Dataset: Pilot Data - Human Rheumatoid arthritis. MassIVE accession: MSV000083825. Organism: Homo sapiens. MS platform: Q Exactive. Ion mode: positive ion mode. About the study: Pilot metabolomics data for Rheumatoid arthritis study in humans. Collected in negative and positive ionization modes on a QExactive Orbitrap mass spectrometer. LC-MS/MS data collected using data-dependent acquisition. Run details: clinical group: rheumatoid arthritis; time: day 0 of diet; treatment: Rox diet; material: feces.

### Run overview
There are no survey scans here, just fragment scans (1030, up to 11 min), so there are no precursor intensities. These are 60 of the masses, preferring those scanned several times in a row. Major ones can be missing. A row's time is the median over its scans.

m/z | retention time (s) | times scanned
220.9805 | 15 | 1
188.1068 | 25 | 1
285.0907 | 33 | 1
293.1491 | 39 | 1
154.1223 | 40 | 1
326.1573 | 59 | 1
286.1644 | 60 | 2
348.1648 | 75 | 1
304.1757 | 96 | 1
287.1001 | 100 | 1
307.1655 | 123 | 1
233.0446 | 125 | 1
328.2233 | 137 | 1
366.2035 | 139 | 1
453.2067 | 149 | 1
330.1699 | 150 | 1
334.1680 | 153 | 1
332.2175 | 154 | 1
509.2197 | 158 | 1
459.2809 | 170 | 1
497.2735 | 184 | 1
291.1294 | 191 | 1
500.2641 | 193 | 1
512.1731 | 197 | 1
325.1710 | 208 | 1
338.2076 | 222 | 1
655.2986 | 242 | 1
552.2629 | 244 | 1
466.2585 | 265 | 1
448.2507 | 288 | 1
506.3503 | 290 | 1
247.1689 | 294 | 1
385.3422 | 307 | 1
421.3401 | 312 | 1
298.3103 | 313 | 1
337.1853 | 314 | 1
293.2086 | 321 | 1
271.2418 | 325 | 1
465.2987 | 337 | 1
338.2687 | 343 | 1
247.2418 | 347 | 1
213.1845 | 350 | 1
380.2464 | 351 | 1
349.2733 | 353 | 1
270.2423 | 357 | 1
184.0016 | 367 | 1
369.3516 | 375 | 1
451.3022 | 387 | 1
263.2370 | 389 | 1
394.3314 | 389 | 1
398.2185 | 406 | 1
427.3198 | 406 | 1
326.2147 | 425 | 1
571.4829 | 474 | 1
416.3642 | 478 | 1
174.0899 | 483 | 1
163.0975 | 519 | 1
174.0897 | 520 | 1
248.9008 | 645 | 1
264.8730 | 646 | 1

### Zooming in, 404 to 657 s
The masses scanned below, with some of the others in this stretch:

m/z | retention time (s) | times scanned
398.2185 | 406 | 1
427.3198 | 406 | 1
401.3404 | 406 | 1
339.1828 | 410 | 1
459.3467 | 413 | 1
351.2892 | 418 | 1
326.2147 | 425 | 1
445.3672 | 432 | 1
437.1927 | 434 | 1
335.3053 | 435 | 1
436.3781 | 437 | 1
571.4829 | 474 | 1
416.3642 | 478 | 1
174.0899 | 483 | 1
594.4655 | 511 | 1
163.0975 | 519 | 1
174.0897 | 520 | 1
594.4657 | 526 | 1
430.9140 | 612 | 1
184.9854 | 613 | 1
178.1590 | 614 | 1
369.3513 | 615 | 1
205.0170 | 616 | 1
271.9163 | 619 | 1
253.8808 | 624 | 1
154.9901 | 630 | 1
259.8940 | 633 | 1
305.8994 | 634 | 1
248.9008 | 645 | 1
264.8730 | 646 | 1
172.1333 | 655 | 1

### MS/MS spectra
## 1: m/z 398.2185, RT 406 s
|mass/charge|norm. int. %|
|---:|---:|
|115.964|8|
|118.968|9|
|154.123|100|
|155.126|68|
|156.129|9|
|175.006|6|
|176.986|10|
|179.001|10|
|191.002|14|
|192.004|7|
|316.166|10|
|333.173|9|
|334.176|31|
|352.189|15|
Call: Small ions: 154.123 C9H16NO+.

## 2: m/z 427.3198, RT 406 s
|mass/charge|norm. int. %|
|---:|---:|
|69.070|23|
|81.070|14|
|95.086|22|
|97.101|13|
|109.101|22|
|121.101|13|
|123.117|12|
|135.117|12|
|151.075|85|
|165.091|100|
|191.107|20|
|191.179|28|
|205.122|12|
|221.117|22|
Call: The ion is C28H43O3+. (p = 0.99). Likely class: Prenol lipids.
Peaks: 69.070 = C5H9+ | 81.070 = C6H9+ | 95.086 = C7H11+ | 97.101 = C7H13+ | 109.101 = C8H13+ | 121.101 = C9H13+ | 123.117 = C9H15+ | 135.117 = C10H15+ | 151.075 = C9H11O2+ | 165.091 = C10H13O2+ | 191.107 = C12H15O2+ | 191.179 = C14H23+ | 205.122 = C13H17O2+ | 221.117 = C13H17O3+

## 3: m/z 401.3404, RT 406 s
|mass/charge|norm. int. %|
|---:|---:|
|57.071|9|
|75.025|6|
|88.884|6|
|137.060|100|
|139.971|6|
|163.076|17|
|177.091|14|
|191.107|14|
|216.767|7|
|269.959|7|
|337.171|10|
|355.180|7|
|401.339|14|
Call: The ion is C27H45O2+. (p = 0.99).
Peaks: 57.071 = C4H9+ | 137.060 = C8H9O2+ | 163.076 = C10H11O2+ | 177.091 = C11H13O2+ | 191.107 = C12H15O2+ | 401.339 = C27H45O2+ precursor

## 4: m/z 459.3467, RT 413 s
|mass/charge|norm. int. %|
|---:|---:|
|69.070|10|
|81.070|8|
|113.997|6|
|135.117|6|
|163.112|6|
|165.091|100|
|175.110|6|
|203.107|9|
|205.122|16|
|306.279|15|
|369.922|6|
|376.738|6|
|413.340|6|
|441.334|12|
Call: The ion is C29H47O4+. (p = 0.98).
Peaks: 69.070 = C5H9+ | 81.070 = C6H9+ | 135.117 = C10H15+ | 163.112 = C11H15O+ | 165.091 = C10H13O2+ | 203.107 = C13H15O2+ | 205.122 = C13H17O2+ | 413.340 = C28H45O2+ loss of CH2O2

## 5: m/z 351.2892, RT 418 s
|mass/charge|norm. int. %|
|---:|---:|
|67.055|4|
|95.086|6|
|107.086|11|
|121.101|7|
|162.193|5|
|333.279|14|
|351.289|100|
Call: The ion is C22H39O3+. (p = 0.97).
Candidates for C22H38O3 [M+H]+, with the chance of each: CIML A, CC1CCCCCCCCCCCCCC=CC(O)CC=CC(=O)O1: 6% | C=CC(C)CCC1OC2(CCC1C)CCC(C)C(C(C)CCC=O)O2: 4% | none of these: 90%
Peaks: 67.055 = C5H7+ | 95.086 = C7H11+ | 107.086 = C8H11+ | 121.101 = C9H13+ | 333.279 = C22H37O2+ loss of H2O | 351.289 = C22H39O3+ precursor

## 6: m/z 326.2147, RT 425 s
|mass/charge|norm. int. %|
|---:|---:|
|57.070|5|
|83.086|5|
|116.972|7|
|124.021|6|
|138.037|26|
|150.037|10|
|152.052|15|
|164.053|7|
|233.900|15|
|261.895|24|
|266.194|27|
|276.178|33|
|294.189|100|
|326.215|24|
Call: Likely formula C18H31NO2S ([M+H]+, ion C18H32NO2S+). (p = 0.99).
Candidates for C18H31NO2S [M+H]+, with the chance of each: CCCCCCCCCCCCCc1scnc1C(=O)OC (in silico): 14% | none of these: 86%
Peaks: 57.070 = C4H9+ | 83.086 = C6H11+ | 124.021 = C6H6NS+ | 138.037 = C7H8NS+ loss of C11H24O2 | 150.037 = C8H8NS+ | 152.052 = C8H10NS+ loss of C10H22O2 | 164.053 = C9H10NS+ | 266.194 = C16H28NS+ loss of C2H4O2 | 276.178 = C17H26NS+ | 294.189 = C17H28NOS+ loss of CH4O | 326.215 = C18H32NO2S+ precursor

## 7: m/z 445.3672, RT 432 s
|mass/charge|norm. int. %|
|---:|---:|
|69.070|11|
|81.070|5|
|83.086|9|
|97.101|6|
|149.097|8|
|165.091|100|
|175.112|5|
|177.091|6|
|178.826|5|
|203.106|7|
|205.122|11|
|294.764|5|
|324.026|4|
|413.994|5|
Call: Likely formula C29H48O3 ([M+H]+, ion C29H49O3+). (p = 0.73).
Candidates for C29H48O3 [M+H]+, with the chance of each: Cc1c(C)c2c(c(C)c1O)CC(=O)C(C)(CCCC(C)CCCC(C)CCCC(C)C)O2: 13% | Cc1c(C)c2c(c(C)c1O)CCC(C)(CCCC(C)CCCC(C)CCCC1(C)CO1)O2 (in silico): 3% | none of these: 84%
Peaks: 69.070 = C5H9+ | 81.070 = C6H9+ | 83.086 = C6H11+ | 97.101 = C7H13+ | 149.097 = C10H13O+ | 165.091 = C10H13O2+ | 175.112 = C12H15O+ | 177.091 = C11H13O2+ | 203.106 = C13H15O2+ | 205.122 = C13H17O2+

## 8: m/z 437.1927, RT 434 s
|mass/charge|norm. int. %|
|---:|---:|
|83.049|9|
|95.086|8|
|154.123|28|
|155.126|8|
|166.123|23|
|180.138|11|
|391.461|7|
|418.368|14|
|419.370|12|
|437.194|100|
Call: Small ions: 166.123 C10H16NO+, 154.123 C9H16NO+, 95.086 C7H11+, 83.049 C5H7O+.

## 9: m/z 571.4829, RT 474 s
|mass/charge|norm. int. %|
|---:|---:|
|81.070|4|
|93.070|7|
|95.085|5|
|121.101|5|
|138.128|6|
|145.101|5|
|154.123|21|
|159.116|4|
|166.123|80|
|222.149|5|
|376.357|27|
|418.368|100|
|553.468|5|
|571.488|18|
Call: Tentative formulas, best first: C36H63N2O3+ 0.86. If right, neutral C36H62N2O3, [M+H]+. Under C36H63N2O3+: peaks explained: 418.368 C27H48NO2+, 376.357 C25H46NO+, 222.149 C13H20NO2+, 166.123 C10H16NO+, 154.123 C9H16NO+, 145.101 C11H13+, 138.128 C9H16N+, 121.101 C9H13+, 95.085 C7H11+, 93.070 C7H9+, 81.070 C6H9+.

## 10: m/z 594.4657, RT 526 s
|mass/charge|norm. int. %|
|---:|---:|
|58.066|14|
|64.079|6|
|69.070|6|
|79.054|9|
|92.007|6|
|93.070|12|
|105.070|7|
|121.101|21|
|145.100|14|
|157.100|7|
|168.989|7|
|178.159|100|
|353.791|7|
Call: Small ions: 121.101 C9H13+, 105.070 C8H9+, 93.070 C7H9+, 79.054 C6H7+, 69.070 C5H9+, 58.066 C3H8N+. Tentative formulas, best first: C42H60NO+ 0.24.

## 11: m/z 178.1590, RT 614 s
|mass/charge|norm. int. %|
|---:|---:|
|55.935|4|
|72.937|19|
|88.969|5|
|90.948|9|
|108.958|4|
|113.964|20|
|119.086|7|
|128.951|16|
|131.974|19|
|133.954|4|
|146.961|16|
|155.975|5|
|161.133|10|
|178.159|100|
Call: Ion formula probably C12H20N+.

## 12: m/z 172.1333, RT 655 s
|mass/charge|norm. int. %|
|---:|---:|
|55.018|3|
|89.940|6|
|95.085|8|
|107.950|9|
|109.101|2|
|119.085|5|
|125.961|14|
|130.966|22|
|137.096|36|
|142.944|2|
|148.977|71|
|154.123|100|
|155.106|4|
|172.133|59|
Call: Tentatively gabapentin, NCC1(CC(=O)O)CCCCC1 or a related isomer (C9H17NO2, [M+H]+). (p = 0.67).
Candidates for C9H17NO2 [M+H]+, with the chance of each: gabapentin, NCC1(CC(=O)O)CCCCC1: 39% | none of these: 61%
Peaks: 95.085 = C7H11+ loss of C2H7NO2 | 119.085 = C9H11+ loss of 2 H2O + NH3 | 137.096 = C9H13O+ loss of H2O + NH3 | 154.123 = C9H16NO+ loss of H2O | 155.106 = C9H15O2+ loss of NH3 | 172.133 = C9H18NO2+ precursor

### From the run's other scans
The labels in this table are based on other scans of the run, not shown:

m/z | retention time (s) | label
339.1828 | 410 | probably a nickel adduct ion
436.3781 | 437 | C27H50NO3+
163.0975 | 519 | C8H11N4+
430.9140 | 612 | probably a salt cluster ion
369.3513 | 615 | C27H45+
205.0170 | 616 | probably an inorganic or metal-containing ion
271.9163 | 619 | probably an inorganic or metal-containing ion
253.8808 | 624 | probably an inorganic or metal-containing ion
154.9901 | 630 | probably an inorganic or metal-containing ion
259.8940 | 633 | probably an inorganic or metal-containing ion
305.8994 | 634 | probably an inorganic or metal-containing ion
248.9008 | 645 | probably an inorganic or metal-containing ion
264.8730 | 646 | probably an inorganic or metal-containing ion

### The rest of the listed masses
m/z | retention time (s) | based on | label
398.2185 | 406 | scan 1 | not assigned
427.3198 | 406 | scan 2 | C28H43O3+
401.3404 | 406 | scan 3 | C27H45O2+
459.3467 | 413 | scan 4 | C29H47O4+
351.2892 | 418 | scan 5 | C22H39O3+
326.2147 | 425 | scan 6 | probably C18H31NO2S [M+H]+
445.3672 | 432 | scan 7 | probably C29H48O3 [M+H]+
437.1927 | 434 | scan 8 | not assigned
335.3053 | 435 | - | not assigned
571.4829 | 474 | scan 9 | not assigned
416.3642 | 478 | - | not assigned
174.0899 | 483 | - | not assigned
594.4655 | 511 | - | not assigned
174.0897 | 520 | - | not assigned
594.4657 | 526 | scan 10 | not assigned
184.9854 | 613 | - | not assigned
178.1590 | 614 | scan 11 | tentatively C12H20N+
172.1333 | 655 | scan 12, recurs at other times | tentatively gabapentin or an isomer, C9H17NO2 [M+H]+ (perhaps background, or a peak's tail)